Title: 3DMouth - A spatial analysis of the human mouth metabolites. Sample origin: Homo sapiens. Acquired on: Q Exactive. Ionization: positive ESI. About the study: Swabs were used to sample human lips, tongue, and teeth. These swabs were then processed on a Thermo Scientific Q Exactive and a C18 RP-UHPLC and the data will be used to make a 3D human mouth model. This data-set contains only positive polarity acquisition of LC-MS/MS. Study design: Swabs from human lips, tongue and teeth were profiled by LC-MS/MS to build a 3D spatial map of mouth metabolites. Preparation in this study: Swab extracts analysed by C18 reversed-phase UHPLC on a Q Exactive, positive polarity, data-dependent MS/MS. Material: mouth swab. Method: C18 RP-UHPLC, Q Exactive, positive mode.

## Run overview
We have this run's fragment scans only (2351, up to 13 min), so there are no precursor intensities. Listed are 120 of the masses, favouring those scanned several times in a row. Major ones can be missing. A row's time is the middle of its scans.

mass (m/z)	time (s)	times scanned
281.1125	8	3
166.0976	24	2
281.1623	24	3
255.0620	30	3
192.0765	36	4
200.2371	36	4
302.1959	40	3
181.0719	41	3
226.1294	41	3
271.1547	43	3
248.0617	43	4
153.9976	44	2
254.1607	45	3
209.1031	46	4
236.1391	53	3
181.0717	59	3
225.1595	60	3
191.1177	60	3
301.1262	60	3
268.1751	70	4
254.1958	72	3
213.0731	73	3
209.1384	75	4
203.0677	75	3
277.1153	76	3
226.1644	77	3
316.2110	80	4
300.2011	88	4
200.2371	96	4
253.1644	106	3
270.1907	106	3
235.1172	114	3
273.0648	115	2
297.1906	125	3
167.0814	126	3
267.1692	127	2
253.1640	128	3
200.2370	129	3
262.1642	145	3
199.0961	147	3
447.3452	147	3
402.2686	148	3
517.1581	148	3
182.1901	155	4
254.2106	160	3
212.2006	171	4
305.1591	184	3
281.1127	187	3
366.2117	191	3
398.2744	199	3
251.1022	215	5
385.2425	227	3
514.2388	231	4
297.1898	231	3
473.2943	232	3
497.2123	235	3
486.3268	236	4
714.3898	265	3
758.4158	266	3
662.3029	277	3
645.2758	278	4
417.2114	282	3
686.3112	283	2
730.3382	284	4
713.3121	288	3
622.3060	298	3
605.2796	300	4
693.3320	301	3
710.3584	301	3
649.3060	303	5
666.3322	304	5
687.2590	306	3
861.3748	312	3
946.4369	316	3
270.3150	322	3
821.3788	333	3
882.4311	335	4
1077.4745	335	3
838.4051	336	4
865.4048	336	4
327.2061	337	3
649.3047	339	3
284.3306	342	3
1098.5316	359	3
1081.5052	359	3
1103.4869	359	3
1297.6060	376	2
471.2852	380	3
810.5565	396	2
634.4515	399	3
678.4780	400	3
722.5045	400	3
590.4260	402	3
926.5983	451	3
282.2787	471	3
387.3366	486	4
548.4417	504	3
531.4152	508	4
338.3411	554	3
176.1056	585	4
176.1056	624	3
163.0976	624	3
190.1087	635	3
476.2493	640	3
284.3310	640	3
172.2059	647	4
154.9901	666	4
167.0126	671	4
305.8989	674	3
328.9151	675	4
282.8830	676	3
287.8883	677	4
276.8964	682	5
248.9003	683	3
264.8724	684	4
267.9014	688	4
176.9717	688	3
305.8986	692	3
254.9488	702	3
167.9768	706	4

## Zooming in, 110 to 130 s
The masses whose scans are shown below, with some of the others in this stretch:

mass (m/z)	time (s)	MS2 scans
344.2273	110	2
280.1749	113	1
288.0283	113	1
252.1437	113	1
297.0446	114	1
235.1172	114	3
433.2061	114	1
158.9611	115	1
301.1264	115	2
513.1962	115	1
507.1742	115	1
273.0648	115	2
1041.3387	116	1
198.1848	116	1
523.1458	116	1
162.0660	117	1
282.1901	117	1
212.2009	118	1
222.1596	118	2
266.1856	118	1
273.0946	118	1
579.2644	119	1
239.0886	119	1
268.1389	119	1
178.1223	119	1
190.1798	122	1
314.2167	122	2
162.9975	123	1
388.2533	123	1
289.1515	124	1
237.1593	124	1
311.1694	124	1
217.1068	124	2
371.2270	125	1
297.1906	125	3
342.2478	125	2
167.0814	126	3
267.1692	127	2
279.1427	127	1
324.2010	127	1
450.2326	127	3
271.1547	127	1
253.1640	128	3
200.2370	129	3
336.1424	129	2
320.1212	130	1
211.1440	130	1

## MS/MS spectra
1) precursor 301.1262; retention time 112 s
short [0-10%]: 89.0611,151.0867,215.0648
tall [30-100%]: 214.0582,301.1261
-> C13H18N4NaO3+; most likely C13H18N4O3 as [M+Na]+. No structure assigned. Another ion of the same compound would help confirm this.
Annotated peaks:
  301.1261: C13H18N4NaO3+ precursor
  214.0582: C9H9N3NaO2+ loss of C4H9NO
  151.0867: C8H11N2O+

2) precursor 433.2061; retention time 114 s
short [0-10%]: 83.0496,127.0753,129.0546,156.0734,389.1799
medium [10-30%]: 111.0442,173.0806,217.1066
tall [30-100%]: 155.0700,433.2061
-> [M+H]+ of C20H32O10; best candidate, uncertain: 1,4,7,14,17,20-hexaoxacyclohexacosane-8,13,21,26-tetrone, O=C1CCCCC(=O)OCCOCCOC(=O)CCCCC(=O)OCCOCCO1.
Possible structures for C20H32O10 [M+H]+ (probability):
  1,4,7,14,17,20-hexaoxacyclohexacosane-8,13,21,26-tetrone, O=C1CCCCC(=O)OCCOCCOC(=O)CCCCC(=O)OCCOCCO1 (67%)
  none of these (33%)
Annotated peaks:
  433.2061: C20H33O10+ precursor
  389.1799: C18H29O9+ loss of C2H4O
  217.1066: C10H17O5+
  173.0806: C8H13O4+
  129.0546: C6H9O3+
  127.0753: C7H11O2+
  111.0442: C6H7O2+
  83.0496: C5H7O+

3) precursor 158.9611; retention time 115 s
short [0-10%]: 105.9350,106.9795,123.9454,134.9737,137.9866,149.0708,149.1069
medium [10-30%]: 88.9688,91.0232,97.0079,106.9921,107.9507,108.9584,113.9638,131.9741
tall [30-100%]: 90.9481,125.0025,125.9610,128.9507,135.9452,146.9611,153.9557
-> Reads as inorganic or metal-containing ion.

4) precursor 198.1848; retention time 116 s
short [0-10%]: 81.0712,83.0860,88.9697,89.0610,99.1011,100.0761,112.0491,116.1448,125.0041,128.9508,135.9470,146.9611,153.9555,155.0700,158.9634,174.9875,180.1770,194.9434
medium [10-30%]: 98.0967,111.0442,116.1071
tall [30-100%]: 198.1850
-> C12H24NO+; most likely C12H23NO as [M+H]+. No structure assigned.

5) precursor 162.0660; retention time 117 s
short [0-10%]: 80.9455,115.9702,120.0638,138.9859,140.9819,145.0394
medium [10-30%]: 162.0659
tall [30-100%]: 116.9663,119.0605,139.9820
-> C8H8N3O+; most likely C8H7N3O as [M+H]+. No structure assigned. Much of the strong signal is not assigned to this ion.

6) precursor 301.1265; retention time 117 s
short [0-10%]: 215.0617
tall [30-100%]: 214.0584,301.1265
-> C13H18N4NaO3+; most likely C13H18N4O3 as [M+Na]+. No structure assigned. Another ion of the same compound would help confirm this.
Annotated peaks:
  301.1265: C13H18N4NaO3+ precursor
  214.0584: C9H9N3NaO2+ loss of C4H9NO

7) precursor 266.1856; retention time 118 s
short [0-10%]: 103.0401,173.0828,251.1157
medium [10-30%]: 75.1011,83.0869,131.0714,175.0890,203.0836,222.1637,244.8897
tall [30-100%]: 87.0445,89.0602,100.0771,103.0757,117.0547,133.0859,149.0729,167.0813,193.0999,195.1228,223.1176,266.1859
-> Composition C14H24N3O2+; not identified further. This scan alone may not settle the call.
Annotated peaks:
  266.1859: C14H24N3O2+ precursor
  167.0813: C8H11N2O2+ loss of C6H13N
  149.0729: C8H9N2O+
  103.0757: C5H11O2+
  100.0771: C5H10NO+
  87.0445: C4H7O2+
  83.0869: C6H11+

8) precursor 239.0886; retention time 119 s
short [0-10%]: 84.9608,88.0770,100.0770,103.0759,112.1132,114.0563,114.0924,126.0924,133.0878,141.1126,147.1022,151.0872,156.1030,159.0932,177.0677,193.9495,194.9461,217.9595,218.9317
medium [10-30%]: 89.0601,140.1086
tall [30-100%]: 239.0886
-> Tentative composition C10H16NaO5+.

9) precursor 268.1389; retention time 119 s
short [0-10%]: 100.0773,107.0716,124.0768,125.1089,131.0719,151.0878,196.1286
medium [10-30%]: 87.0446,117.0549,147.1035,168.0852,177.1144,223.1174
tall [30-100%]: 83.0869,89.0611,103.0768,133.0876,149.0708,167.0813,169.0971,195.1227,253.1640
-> C10H22NO7+; most likely C10H18O7 as [M+NH4]+. No structure assigned.
Annotated peaks:
  223.1174: C9H19O6+ loss of CH3NO
  195.1227: C8H19O5+ loss of C2H3NO2
  177.1144: C8H17O4+ loss of C2H5NO3
  147.1035: C7H15O3+
  131.0719: C6H11O3+
  117.0549: C5H9O3+
  107.0716: C4H11O3+
  103.0768: C5H11O2+
  89.0611: C4H9O2+
  87.0446: C4H7O2+
  83.0869: C6H11+

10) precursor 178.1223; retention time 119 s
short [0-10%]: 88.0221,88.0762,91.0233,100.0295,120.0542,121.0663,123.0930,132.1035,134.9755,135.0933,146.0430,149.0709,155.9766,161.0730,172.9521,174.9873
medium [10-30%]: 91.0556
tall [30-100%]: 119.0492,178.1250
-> C11H16NO+; most likely C11H15NO as [M+H]+. No structure assigned.
Annotated peaks:
  178.1250: C11H16NO+ precursor
  121.0663: C8H9O+ loss of C3H7N
  119.0492: C8H7O+ loss of C3H9N
  91.0556: C7H7+ loss of C4H9NO
  88.0762: C4H10NO+ loss of C7H6

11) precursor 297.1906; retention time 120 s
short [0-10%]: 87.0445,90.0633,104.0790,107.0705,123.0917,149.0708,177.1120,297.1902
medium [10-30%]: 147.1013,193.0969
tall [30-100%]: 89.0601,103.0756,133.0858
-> [M+H]+ of C13H28O7; a weak lead is hexaethylene glycol monomethyl ether, COCCOCCOCCOCCOCCOCCO or something close to it.
Possible structures for C13H28O7 [M+H]+ (probability):
  hexaethylene glycol monomethyl ether, COCCOCCOCCOCCOCCOCCO (45%)
  none of these (55%)
Annotated peaks:
  297.1902: C13H29O7+ precursor
  177.1120: C8H17O4+
  147.1013: C7H15O3+
  107.0705: C4H11O3+
  103.0756: C5H11O2+
  89.0601: C4H9O2+
  87.0445: C4H7O2+

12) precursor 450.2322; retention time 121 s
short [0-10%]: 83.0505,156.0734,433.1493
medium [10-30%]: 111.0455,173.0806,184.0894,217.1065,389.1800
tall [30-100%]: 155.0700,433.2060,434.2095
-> [M+NH4]+ of C20H32O10, probably 1,4,7,14,17,20-hexaoxacyclohexacosane-8,13,21,26-tetrone, O=C1CCCCC(=O)OCCOCCOC(=O)CCCCC(=O)OCCOCCO1.
Possible structures for C20H32O10 [M+NH4]+ (probability):
  1,4,7,14,17,20-hexaoxacyclohexacosane-8,13,21,26-tetrone, O=C1CCCCC(=O)OCCOCCOC(=O)CCCCC(=O)OCCOCCO1 (74%)
  none of these (26%)
Annotated peaks:
  433.2060: C20H33O10+ loss of NH3
  389.1800: C18H29O9+ loss of C2H7NO
  217.1065: C10H17O5+
  173.0806: C8H13O4+
  111.0455: C6H7O2+
  83.0505: C5H7O+

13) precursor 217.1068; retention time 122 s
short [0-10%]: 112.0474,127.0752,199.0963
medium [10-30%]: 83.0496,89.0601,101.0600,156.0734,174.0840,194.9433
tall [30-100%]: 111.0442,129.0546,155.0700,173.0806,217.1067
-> [M+H]+ of C10H16O5; best candidate, uncertain: Lactone G (AA-DEG), O=C1CCCCC(=O)OCCOCCO1.
Possible structures for C10H16O5 [M+H]+ (probability):
  Lactone G (AA-DEG), O=C1CCCCC(=O)OCCOCCO1 (63%)
  none of these (37%)
Annotated peaks:
  217.1067: C10H17O5+ precursor
  199.0963: C10H15O4+ loss of H2O
  173.0806: C8H13O4+ loss of C2H4O
  129.0546: C6H9O3+ loss of C4H8O2
  127.0752: C7H11O2+ loss of C3H6O3
  111.0442: C6H7O2+
  101.0600: C5H9O2+
  89.0601: C4H9O2+
  83.0496: C5H7O+

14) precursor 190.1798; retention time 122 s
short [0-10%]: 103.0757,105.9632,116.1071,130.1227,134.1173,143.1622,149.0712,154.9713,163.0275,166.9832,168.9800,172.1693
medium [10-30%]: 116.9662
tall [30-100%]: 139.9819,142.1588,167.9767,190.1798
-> C10H24NO2+; most likely C10H23NO2 as [M+H]+. No structure assigned.

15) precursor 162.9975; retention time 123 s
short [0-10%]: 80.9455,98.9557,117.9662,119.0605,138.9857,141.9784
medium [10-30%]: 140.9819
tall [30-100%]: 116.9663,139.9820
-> Reads as inorganic or metal-containing ion.

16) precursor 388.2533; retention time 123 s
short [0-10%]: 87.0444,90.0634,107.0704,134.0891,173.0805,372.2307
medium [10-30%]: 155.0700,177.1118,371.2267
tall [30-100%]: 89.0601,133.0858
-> [M+NH4]+ of C16H34O9, probably Octaethylene glycol, OCCOCCOCCOCCOCCOCCOCCOCCO.
Possible structures for C16H34O9 [M+NH4]+ (probability):
  Octaethylene glycol, OCCOCCOCCOCCOCCOCCOCCOCCO (88%)
  none of these (12%)
Annotated peaks:
  371.2267: C16H35O9+ loss of NH3
  177.1118: C8H17O4+ (piece *CCOCCOCCOCCO)
  173.0805: C8H13O4+
  107.0704: C4H11O3+ (piece *OCCOCCO)
  89.0601: C4H9O2+ (piece *CCOCCO)
  87.0444: C4H7O2+

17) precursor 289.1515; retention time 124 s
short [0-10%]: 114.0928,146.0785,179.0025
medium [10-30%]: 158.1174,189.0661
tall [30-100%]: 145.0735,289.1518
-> Tentative composition C14H22N2NaO3+.
Annotated peaks:
  289.1518: C14H22N2NaO3+ precursor
  158.1174: C8H16NO2+
  145.0735: C7H10N2Na+
  114.0928: C6H12NO+

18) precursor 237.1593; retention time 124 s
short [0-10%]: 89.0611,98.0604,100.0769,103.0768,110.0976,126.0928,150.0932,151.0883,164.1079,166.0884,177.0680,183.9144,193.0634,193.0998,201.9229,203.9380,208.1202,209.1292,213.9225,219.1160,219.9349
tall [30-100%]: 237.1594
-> Tentative composition C13H21N2O2+. This scan alone may not settle the call.
Annotated peaks:
  237.1594: C13H21N2O2+ precursor
  209.1292: C11H17N2O2+ loss of C2H4
  193.0998: C10H13N2O2+ loss of C3H8
  166.0884: C9H12NO2+ loss of C4H9N
  164.1079: C10H14NO+ loss of C3H7NO
  151.0883: C8H11N2O+ loss of C5H10O
  150.0932: C9H12NO+ loss of C4H9NO
  126.0928: C7H12NO+
  110.0976: C7H12N+
  103.0768: C5H11O2+
  100.0769: C5H10NO+
  98.0604: C5H8NO+

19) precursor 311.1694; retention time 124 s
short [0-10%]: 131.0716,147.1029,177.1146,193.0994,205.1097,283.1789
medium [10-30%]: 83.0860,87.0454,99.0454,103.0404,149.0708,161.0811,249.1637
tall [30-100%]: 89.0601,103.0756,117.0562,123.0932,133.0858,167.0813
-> Tentative composition C13H27O8+.
Annotated peaks:
  283.1789: C12H27O7+ loss of CO
  205.1097: C9H17O5+
  177.1146: C8H17O4+
  161.0811: C7H13O4+
  147.1029: C7H15O3+
  131.0716: C6H11O3+
  117.0562: C5H9O3+
  103.0756: C5H11O2+
  103.0404: C4H7O3+
  99.0454: C5H7O2+
  89.0601: C4H9O2+
  87.0454: C4H7O2+
  83.0860: C6H11+

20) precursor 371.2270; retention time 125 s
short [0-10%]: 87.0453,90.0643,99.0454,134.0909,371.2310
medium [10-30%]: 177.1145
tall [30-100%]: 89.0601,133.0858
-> Appears at about the same time as scan 16, and together they fit one molecule, C16H34O9, as [M+NH4]+ there and [M+H]+ here. C16H34O9, seen as [M+H]+; assigned to Octaethylene glycol, OCCOCCOCCOCCOCCOCCOCCOCCO. Likely class: Organooxygen compounds.
Possible structures for C16H34O9 [M+H]+ (probability):
  Octaethylene glycol, OCCOCCOCCOCCOCCOCCOCCOCCO (92%)
  none of these (8%)
Annotated peaks:
  371.2310: C16H35O9+ precursor
  177.1145: C8H17O4+ (piece *CCOCCOCCOCCO)
  99.0454: C5H7O2+
  89.0601: C4H9O2+ (piece *CCOCCO)
  87.0453: C4H7O2+

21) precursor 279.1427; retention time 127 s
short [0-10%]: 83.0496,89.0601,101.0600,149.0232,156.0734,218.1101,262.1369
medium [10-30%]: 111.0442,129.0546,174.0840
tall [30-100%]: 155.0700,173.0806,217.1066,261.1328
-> [M+H]+ of C12H22O7; a weak lead is O=C(CCCCC(=O)OCCOCCO)OCCO or something close to it.
Possible structures for C12H22O7 [M+H]+ (probability):
  O=C(CCCCC(=O)OCCOCCO)OCCO (27%)
  6-[2-[2-(2-hydroxyethoxy)ethoxy]ethoxy]-6-oxohexanoic acid, O=C(O)CCCCC(=O)OCCOCCOCCO (3%)
  none of these (70%)
Annotated peaks:
  261.1328: C12H21O6+ loss of H2O
  217.1066: C10H17O5+ loss of C2H6O2
  173.0806: C8H13O4+
  149.0232: C8H5O3+
  129.0546: C6H9O3+
  111.0442: C6H7O2+
  101.0600: C5H9O2+
  89.0601: C4H9O2+
  83.0496: C5H7O+

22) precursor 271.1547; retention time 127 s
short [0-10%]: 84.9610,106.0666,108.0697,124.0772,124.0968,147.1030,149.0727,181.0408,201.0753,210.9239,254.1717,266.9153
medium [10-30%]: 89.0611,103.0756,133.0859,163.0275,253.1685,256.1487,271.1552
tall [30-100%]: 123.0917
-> Tentative composition C15H19N4O+.
Possible structures for C15H18N4O [M+H]+ (probability):
  1,3-bis(5-amino-2-methylphenyl)urea, Cc1ccc(N)cc1NC(=O)Nc1cc(N)ccc1C (23%)
  1,3-bis(3-amino-4-methylphenyl)urea, Cc1ccc(NC(=O)Nc2ccc(C)c(N)c2)cc1N (7%)
  none of these (70%)
Annotated peaks:
  271.1552: C15H19N4O+ precursor
  201.0753: C10H9N4O+ loss of C5H10
  149.0727: C8H9N2O+
  124.0772: C7H10NO+
  123.0917: C7H11N2+
  106.0666: C7H8N+

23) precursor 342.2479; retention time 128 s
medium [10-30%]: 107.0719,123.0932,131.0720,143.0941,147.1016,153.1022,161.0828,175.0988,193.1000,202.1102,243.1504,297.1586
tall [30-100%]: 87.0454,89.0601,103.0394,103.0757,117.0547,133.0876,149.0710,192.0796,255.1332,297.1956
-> Tentative composition C15H36NO7+. This scan alone may not settle the call.
Annotated peaks:
  161.0828: C7H13O4+
  147.1016: C7H15O3+
  131.0720: C6H11O3+
  117.0547: C5H9O3+
  107.0719: C4H11O3+
  103.0757: C5H11O2+
  103.0394: C4H7O3+
  89.0601: C4H9O2+
  87.0454: C4H7O2+

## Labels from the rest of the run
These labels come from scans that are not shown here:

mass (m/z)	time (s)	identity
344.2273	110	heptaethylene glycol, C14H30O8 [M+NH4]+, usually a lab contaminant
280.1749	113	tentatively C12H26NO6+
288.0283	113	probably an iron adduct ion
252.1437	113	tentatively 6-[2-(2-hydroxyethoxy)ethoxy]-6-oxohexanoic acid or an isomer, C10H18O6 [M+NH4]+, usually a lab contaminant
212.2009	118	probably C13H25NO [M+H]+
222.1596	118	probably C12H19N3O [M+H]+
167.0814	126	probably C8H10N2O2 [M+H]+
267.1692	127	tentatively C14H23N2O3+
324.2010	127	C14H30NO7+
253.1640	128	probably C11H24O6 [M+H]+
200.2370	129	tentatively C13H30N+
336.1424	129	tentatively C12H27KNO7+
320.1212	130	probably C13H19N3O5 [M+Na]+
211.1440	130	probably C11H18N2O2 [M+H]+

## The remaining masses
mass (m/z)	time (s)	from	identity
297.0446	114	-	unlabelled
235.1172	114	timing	probably [M+H]+ of the molecule that gives 252.1437 (C10H18O6), usually a lab contaminant
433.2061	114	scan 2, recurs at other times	tentatively 1,4,7,14,17,20-hexaoxacyclohexacosane-8,13,21,26-tetrone, C20H32O10 [M+H]+, usually a lab contaminant (perhaps background, or a peak's tail)
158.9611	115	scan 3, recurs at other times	probably an inorganic or metal-containing ion (perhaps background, or a peak's tail)
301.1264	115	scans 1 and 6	probably C13H18N4O3 [M+Na]+
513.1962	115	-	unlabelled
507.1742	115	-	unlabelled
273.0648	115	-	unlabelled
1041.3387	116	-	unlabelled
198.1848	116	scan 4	probably C12H23NO [M+H]+
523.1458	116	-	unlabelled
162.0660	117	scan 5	probably C8H7N3O [M+H]+ (the spectrum may be mixed)
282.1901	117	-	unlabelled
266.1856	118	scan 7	probably C14H24N3O2+
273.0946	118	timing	probably [M+Na]+ of the molecule that gives 268.1389 (C10H18O7)
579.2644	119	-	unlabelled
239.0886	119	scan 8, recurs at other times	tentatively C10H16NaO5+ (perhaps background, or a peak's tail)
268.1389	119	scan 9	probably C10H18O7 [M+NH4]+
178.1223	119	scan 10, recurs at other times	probably C11H15NO [M+H]+ (perhaps background, or a peak's tail)
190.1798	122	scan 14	probably C10H23NO2 [M+H]+
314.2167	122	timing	probably [M+NH4]+ of the molecule that gives 297.1906 (tentatively hexaethylene glycol monomethyl ether or an isomer), usually a lab contaminant
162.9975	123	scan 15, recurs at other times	probably an inorganic or metal-containing ion (perhaps background, or a peak's tail)
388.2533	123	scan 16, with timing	probably [M+NH4]+ of the molecule that gives 371.2270 (Octaethylene glycol), usually a lab contaminant
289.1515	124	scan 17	tentatively C14H22N2NaO3+
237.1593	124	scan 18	tentatively C13H21N2O2+
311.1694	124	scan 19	tentatively C13H27O8+
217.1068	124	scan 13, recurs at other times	tentatively Lactone G (AA-DEG), C10H16O5 [M+H]+, usually a lab contaminant (perhaps background, or a peak's tail)
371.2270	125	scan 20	Octaethylene glycol, C16H34O9 [M+H]+, usually a lab contaminant
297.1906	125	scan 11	tentatively hexaethylene glycol monomethyl ether or an isomer, C13H28O7 [M+H]+, usually a lab contaminant
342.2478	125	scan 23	tentatively C15H36NO7+
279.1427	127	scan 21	tentatively O=C(CCCCC(=O)OCCOCCO)OCCO or an isomer, C12H22O7 [M+H]+, usually a lab contaminant
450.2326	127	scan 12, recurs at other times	likely 1,4,7,14,17,20-hexaoxacyclohexacosane-8,13,21,26-tetrone, C20H32O10 [M+NH4]+, usually a lab contaminant (perhaps background, or a peak's tail)
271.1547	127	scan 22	tentatively C15H19N4O+

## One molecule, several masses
- At 113 s, 2 masses probably come from one molecule, tentatively 6-[2-(2-hydroxyethoxy)ethoxy]-6-oxohexanoic acid or an isomer (C10H18O6), usually a lab contaminant: 252.1437 [M+NH4]+ and 235.1172 [M+H]+.
- At 119 s, 2 masses probably come from one molecule, C10H18O7: 268.1389 [M+NH4]+ and 273.0946 [M+Na]+.
- At 125 s, 2 masses probably come from one molecule, Octaethylene glycol (C16H34O9), usually a lab contaminant: 371.2270 [M+H]+ and 388.2533 [M+NH4]+.
- At 125 s, 2 masses probably come from one molecule, tentatively hexaethylene glycol monomethyl ether or an isomer (C13H28O7), usually a lab contaminant: 297.1906 [M+H]+ and 314.2167 [M+NH4]+.